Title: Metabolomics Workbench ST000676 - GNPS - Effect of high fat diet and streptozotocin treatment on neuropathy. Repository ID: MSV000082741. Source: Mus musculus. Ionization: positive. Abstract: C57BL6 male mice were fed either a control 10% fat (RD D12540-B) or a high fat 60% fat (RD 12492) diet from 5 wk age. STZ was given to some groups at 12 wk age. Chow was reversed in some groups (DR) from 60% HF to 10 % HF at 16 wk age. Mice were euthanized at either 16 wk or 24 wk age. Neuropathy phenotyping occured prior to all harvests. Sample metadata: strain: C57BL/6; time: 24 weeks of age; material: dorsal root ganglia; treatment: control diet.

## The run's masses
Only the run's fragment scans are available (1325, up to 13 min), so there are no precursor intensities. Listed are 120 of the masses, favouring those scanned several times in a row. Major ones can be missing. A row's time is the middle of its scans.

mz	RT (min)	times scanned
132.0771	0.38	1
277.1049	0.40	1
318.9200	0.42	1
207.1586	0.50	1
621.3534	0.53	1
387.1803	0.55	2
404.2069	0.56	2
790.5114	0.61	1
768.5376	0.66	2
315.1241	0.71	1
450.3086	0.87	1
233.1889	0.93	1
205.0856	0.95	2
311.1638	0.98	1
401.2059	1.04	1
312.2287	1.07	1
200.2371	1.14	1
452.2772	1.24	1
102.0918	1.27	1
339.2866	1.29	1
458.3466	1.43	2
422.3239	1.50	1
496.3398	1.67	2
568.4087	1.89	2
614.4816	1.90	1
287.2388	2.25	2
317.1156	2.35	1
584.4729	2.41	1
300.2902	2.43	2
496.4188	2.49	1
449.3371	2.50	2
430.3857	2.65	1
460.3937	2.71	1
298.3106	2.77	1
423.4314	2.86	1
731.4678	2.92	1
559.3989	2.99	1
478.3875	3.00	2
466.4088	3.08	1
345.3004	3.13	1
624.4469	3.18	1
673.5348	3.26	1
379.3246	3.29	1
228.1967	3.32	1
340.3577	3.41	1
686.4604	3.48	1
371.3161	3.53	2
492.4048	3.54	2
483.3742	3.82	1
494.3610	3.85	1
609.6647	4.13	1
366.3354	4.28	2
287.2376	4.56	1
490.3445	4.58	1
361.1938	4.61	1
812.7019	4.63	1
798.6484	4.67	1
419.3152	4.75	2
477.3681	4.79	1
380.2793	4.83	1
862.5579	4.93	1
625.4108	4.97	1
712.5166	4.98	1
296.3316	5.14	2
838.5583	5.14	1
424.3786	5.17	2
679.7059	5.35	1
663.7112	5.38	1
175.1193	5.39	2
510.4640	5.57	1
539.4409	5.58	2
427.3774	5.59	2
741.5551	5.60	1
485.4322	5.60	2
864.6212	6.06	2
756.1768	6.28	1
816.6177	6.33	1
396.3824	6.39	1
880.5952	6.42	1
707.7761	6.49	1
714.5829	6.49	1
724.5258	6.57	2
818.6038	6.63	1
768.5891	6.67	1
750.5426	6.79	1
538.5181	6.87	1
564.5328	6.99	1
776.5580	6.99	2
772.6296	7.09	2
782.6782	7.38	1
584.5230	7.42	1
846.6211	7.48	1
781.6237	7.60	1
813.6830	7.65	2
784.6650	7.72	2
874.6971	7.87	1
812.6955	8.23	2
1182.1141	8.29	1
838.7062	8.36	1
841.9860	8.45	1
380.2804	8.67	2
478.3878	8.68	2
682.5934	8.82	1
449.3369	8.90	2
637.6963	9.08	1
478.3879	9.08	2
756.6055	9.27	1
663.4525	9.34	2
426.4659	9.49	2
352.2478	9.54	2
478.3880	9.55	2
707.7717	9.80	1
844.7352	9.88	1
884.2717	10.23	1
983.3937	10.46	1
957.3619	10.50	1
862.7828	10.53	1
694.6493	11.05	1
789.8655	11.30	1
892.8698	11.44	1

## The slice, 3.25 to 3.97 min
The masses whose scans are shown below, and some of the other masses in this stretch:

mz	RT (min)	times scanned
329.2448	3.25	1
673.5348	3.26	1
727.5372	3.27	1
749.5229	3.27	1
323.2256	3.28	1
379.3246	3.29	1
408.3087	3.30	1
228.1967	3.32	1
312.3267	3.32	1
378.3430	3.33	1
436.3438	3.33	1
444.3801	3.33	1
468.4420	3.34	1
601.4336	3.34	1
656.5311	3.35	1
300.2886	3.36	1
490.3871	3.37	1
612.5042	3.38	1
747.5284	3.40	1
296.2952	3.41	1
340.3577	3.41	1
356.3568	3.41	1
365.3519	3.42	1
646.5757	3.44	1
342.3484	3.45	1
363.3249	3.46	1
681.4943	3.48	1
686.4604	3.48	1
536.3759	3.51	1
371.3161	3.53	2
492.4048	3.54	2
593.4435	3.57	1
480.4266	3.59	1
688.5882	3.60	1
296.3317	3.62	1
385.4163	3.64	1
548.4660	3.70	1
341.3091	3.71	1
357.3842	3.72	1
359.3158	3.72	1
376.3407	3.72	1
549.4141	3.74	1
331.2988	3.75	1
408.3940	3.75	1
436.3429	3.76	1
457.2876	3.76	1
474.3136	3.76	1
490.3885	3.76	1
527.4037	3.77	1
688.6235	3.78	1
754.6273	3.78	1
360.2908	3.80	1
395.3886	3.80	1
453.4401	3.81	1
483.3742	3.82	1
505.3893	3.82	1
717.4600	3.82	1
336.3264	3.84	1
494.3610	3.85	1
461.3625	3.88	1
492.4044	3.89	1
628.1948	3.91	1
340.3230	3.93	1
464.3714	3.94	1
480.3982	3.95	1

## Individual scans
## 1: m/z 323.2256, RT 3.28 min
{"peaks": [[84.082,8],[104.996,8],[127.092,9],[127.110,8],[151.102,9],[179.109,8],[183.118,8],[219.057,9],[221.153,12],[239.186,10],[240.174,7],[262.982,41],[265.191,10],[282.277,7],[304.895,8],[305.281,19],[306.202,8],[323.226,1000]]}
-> Small ions: 84.082 C5H10N+. Often a marker: 84.082 (lysine or pipecolate immonium); isomers are possible. Formula: undetermined. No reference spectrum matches.

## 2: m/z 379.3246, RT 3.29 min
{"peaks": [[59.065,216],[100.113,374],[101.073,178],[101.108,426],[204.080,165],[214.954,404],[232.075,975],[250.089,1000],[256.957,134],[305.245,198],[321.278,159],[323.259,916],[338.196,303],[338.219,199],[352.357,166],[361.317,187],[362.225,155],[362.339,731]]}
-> Small ions: 101.108 C5H13N2+, 100.113 C6H14N+. Formula: undetermined. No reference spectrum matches.

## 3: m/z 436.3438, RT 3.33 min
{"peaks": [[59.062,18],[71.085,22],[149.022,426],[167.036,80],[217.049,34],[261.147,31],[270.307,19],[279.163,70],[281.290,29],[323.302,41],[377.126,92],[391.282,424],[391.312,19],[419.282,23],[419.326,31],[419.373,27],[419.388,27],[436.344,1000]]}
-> Composition C26H46NO4+; not identified further. This scan alone may not settle the call.

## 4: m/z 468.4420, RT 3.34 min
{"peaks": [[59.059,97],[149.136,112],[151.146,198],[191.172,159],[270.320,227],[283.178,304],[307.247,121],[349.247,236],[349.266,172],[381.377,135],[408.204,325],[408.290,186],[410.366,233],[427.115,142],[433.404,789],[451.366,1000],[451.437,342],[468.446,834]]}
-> Precursor loses H2O + NH3 to 433.404. Small ions: 59.059 C2H7N2+. Formula: undetermined. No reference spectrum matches.

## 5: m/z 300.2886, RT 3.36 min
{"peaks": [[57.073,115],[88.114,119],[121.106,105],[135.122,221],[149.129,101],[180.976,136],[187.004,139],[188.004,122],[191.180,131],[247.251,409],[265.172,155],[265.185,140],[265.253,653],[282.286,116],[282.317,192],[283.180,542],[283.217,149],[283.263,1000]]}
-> Precursor loses NH3 to 283.263, H2O + NH3 to 265.253. Formula: undetermined. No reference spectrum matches.

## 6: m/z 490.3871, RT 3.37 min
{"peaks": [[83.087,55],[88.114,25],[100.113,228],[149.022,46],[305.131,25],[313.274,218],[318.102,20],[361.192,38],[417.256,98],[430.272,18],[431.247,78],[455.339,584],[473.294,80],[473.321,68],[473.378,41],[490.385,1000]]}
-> Small ions: 100.113 C6H14N+. Ranked ion formulas (unconfirmed): C30H52NO4+ 0.25. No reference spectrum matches.

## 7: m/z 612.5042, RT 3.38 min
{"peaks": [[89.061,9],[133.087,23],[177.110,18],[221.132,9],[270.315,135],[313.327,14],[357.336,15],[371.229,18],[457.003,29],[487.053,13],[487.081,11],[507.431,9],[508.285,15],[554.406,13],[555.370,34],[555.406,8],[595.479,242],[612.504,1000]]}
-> Ion formula probably C32H70NO9+. This scan alone may not settle the call.
Assigned peaks: m/z 270.315 C18H40N+; m/z 371.229 C16H35O9+; m/z 595.479 C32H67O9+ loss of NH3; m/z 612.504 C32H70NO9+ (precursor)

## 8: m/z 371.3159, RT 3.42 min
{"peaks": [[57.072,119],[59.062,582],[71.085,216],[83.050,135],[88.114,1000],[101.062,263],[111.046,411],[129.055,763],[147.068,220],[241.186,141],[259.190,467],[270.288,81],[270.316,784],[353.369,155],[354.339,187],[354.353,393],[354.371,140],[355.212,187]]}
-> Small ions: 83.050 C5H7O+, 71.085 C5H11+. Formula: undetermined. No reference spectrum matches.

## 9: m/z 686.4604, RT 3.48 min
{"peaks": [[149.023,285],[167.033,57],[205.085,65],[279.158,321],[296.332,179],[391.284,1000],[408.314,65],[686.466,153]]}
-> Ion formula probably C40H64NO8+. Another ion of the same compound would help confirm this.
Assigned peaks: m/z 149.023 C8H5O3+; m/z 167.033 C8H7O4+; m/z 205.085 C12H13O3+; m/z 279.158 C16H23O4+; m/z 296.332 C20H42N+; m/z 391.284 C24H39O4+; m/z 408.314 C24H42NO4+; m/z 686.466 C40H64NO8+ (precursor)

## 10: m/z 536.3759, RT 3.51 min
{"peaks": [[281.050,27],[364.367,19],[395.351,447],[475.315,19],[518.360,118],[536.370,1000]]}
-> Ranked ion formulas (unconfirmed): C34H50NO4+ 0.13. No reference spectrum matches.

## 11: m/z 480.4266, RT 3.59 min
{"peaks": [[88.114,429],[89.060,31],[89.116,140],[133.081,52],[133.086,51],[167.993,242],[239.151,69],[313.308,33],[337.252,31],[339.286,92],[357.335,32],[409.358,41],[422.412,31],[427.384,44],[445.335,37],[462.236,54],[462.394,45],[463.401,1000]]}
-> Tentatively 2-[2-[2-[2-(2-hexadecoxyethoxy)ethoxy]ethoxy]ethoxy]ethanol, CCCCCCCCCCCCCCCCOCCOCCOCCOCCOCCO or a related isomer (C26H54O6, [M+NH4]+).
Assigned peaks: m/z 463.401 C26H55O6+ loss of NH3

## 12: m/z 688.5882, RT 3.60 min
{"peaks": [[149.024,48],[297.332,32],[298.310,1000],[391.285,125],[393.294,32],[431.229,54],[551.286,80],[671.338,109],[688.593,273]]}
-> Ranked ion formulas (unconfirmed): C43H78NO5+ 0.41. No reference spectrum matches.

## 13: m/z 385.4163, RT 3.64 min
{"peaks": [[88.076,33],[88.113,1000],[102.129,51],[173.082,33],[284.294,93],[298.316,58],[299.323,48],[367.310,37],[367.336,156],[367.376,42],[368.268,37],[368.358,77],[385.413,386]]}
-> Small ions: 102.129 C6H16N+, 88.113 C5H14N+. Ranked ion formulas (unconfirmed): C24H53N2O+ 0.12. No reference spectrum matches.

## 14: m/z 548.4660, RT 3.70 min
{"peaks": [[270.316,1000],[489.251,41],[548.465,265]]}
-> Ranked ion formulas (unconfirmed): C34H62NO4+ 0.32. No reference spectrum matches.

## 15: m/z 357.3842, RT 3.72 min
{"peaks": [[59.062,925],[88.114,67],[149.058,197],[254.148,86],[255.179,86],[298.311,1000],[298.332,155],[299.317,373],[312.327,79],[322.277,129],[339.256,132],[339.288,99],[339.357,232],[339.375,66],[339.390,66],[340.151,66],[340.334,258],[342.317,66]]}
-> Precursor loses C3H9N to 298.311. Formula: undetermined. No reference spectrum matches.

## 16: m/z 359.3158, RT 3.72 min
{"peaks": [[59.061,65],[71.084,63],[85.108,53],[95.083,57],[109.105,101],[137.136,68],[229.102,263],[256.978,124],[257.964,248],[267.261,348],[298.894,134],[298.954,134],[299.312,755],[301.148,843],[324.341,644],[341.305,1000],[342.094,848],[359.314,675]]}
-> Composition C21H43O4+; not identified further. This scan alone may not settle the call.

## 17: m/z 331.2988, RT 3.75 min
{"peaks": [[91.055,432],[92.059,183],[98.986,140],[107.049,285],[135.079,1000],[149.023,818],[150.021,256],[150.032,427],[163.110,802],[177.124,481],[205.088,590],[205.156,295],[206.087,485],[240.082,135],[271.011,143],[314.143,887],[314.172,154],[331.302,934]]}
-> Ion formula probably C23H39O+. Much of the strong signal is not assigned to this ion.

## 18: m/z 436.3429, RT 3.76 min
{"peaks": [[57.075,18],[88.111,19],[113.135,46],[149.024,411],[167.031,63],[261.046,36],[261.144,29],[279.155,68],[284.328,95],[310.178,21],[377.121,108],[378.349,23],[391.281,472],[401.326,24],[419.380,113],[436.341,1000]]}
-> Ion formula probably C26H46NO4+. This scan alone may not settle the call.

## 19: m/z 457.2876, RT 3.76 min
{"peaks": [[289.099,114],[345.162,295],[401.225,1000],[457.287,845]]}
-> Likely formula C28H41O3P ([M+H]+, ion C28H42O3P+).
Candidates for C28H41O3P [M+H]+, with the chance of each: CC(C)(C)c1cc(C(C)(C)C)c2op(O)oc3c(C(C)(C)C)cc(C(C)(C)C)cc3c2c1 0.27; something else 0.73
Assigned peaks: m/z 289.099 C16H18O3P+; m/z 345.162 C20H26O3P+; m/z 401.225 C24H34O3P+ loss of C4H8; m/z 457.287 C28H42O3P+ (precursor)

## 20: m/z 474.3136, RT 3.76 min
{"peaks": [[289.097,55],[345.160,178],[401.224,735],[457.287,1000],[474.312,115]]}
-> Comes out with scan 19, and together they fit one molecule, C28H41O3P, as [M+H]+ there and [M+NH4]+ here. That would make the ion C28H45NO3P+.
Assigned peaks: m/z 345.160 C20H26O3P+; m/z 401.224 C24H34O3P+ loss of C4H11N; m/z 457.287 C28H42O3P+ loss of NH3; m/z 474.312 C28H45NO3P+ (precursor)

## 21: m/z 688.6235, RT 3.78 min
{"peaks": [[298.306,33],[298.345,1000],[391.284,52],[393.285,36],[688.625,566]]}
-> Ranked ion formulas (unconfirmed): C44H82NO4+ 0.74. If C44H82NO4+: assigned ions: 391.284 C24H39O4+, 298.345 C20H44N+. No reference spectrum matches.

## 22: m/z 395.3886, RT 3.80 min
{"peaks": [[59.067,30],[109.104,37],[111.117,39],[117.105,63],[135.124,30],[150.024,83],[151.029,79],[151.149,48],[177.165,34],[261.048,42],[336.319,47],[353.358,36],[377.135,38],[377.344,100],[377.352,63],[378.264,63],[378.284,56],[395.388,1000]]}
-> Ion formula probably C26H51O2+. This scan alone may not settle the call.

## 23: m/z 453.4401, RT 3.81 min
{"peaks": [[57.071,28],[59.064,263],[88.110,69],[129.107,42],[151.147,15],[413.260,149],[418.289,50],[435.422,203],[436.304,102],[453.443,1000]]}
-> Ion formula probably C28H57N2O2+. Another ion of the same compound would help confirm this.

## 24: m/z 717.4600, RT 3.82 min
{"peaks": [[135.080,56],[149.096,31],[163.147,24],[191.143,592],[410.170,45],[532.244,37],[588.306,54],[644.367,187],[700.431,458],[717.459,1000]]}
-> [M+NH4]+ of C42H57N3O6; best candidate, uncertain: Antioxidant TH-1790, Cc1cc(C(C)(C)C)c(O)c(C)c1Cn1c(=O)n(Cc2c(C)cc(C(C)(C)C)c(O)c2C)c(=O)n(Cc2c(C)cc(C(C)(C)C)c(O)c2C)c1=O.
Candidates for C42H57N3O6 [M+NH4]+, with the chance of each: Antioxidant TH-1790, Cc1cc(C(C)(C)C)c(O)c(C)c1Cn1c(=O)n(Cc2c(C)cc(C(C)(C)C)c(O)c2C)c(=O)n(Cc2c(C)cc(C(C)(C)C)c(O)c2C)c1=O 0.65; something else 0.35
Assigned peaks: m/z 135.080 C9H11O+; m/z 149.096 C10H13O+; m/z 163.147 C12H19+; m/z 191.143 C13H19O+; m/z 410.170 C22H24N3O5+; m/z 532.244 C30H34N3O6+; m/z 588.306 C34H42N3O6+; m/z 644.367 C38H50N3O6+ loss of C4H11N; m/z 700.431 C42H58N3O6+ loss of NH3; m/z 717.459 C42H61N4O6+ (precursor)

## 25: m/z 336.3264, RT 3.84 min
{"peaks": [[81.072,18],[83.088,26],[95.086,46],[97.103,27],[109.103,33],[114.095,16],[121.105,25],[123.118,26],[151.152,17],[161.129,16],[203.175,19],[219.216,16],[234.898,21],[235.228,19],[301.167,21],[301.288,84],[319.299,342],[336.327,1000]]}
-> Composition C22H42NO+; not identified further. This scan alone may not settle the call.
Assigned peaks: m/z 95.086 C7H11+; m/z 123.118 C9H15+; m/z 301.288 C22H37+ loss of H2O + NH3; m/z 319.299 C22H39O+ loss of NH3; m/z 336.327 C22H42NO+ (precursor)

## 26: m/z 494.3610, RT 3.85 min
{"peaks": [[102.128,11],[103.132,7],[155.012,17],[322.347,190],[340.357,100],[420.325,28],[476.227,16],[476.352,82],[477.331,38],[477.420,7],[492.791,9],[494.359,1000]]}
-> Likely the lipid LPE O-20:1 (C25H52NO6P, [M+H]+).
Assigned peaks: m/z 102.128 C6H16N+; m/z 322.347 C22H44N+; m/z 340.357 C22H46NO+; m/z 420.325 C22H47NO4P+ loss of C3H6O2; m/z 476.352 C25H51NO5P+ loss of H2O; m/z 477.331 C25H50O6P+ loss of NH3; m/z 494.359 C25H53NO6P+ (precursor)

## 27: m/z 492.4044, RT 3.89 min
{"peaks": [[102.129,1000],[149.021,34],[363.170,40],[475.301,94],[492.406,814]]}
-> Ion formula probably C30H54NO4+. This scan alone may not settle the call.

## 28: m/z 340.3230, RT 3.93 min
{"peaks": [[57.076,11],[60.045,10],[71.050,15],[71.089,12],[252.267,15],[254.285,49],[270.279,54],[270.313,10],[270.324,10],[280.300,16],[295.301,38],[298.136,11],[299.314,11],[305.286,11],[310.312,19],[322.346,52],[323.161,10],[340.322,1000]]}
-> Ion formula probably C21H42NO2+. This scan alone may not settle the call.
Assigned peaks: m/z 60.045 C2H6NO+; m/z 71.050 C4H7O+; m/z 252.267 C17H34N+ loss of C4H8O2; m/z 254.285 C17H36N+ loss of C4H6O2; m/z 270.279 C17H36NO+ loss of C4H6O; m/z 280.300 C19H38N+ loss of C2H4O2; m/z 295.301 C20H39O+ loss of CH3NO; m/z 310.312 C20H40NO+ loss of CH2O; m/z 340.322 C21H42NO2+ (precursor)

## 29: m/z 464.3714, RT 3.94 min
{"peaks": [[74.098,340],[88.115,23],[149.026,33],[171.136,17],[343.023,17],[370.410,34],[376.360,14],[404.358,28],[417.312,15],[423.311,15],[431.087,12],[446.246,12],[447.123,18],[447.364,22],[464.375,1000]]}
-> Ion formula probably C28H50NO4+. This scan alone may not settle the call.

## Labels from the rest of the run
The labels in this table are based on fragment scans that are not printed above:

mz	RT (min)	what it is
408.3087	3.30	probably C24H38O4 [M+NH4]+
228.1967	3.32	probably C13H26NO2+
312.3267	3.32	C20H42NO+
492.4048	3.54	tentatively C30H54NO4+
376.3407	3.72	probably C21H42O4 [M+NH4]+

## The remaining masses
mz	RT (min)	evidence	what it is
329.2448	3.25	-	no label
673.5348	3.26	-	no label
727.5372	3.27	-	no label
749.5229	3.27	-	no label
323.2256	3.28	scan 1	no label
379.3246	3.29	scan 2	no label
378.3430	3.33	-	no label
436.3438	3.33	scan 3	probably C26H46NO4+
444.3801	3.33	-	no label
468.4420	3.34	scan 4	no label
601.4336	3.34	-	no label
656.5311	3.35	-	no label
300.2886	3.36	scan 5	no label
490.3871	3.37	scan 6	no label
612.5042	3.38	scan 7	tentatively C32H70NO9+
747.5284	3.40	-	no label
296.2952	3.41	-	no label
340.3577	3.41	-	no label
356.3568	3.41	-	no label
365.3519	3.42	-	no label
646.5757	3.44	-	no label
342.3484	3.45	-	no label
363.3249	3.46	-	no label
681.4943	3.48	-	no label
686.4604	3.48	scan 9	tentatively C40H64NO8+
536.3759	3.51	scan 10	no label
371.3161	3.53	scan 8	no label
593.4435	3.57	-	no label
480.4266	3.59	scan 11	tentatively 2-[2-[2-[2-(2-hexadecoxyethoxy)ethoxy]ethoxy]ethoxy]ethanol or an isomer, C26H54O6 [M+NH4]+, usually a lab contaminant
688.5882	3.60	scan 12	no label
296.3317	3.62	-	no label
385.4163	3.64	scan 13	no label
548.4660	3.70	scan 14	no label
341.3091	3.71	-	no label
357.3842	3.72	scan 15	no label
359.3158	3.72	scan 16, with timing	probably [M+H]+ of the molecule that gives 376.3407 (C21H42O4)
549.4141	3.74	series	probably a PEG-type polymer or detergent, in a series 44.026 Da apart in neutral mass
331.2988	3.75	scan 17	tentatively C23H39O+ (the spectrum may be mixed)
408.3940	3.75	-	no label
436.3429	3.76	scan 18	tentatively C26H46NO4+
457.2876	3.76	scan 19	probably C28H41O3P [M+H]+
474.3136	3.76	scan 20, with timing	probably [M+NH4]+ of the molecule that gives 457.2876 (C28H41O3P)
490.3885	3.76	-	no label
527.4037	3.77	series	probably a PEG-type polymer or detergent, in a series 44.026 Da apart in neutral mass
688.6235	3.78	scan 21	no label
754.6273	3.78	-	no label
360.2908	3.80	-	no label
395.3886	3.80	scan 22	tentatively C26H51O2+
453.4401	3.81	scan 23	tentatively C28H57N2O2+
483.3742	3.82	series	probably a PEG-type polymer or detergent, in a series 44.026 Da apart in neutral mass
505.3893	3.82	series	probably a PEG-type polymer or detergent, in a series 44.026 Da apart in neutral mass
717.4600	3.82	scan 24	tentatively Antioxidant TH-1790, C42H57N3O6 [M+NH4]+, usually a lab contaminant
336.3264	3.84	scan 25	probably C22H42NO+
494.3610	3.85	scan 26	likely LPE O-20:1, C25H52NO6P [M+H]+
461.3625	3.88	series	probably a PEG-type polymer or detergent, in a series 44.026 Da apart in neutral mass
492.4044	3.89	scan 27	tentatively C30H54NO4+
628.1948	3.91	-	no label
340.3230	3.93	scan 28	tentatively C21H42NO2+
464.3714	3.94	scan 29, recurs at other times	tentatively C28H50NO4+ (perhaps background, or a peak's tail)
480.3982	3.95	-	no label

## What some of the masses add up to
- At 3.72 min, 2 masses probably come from one molecule, C21H42O4: 376.3407 [M+NH4]+ and 359.3158 [M+H]+.
- At 3.76 min, 2 masses probably come from one molecule, C28H41O3P: 457.2876 [M+H]+ and 474.3136 [M+NH4]+.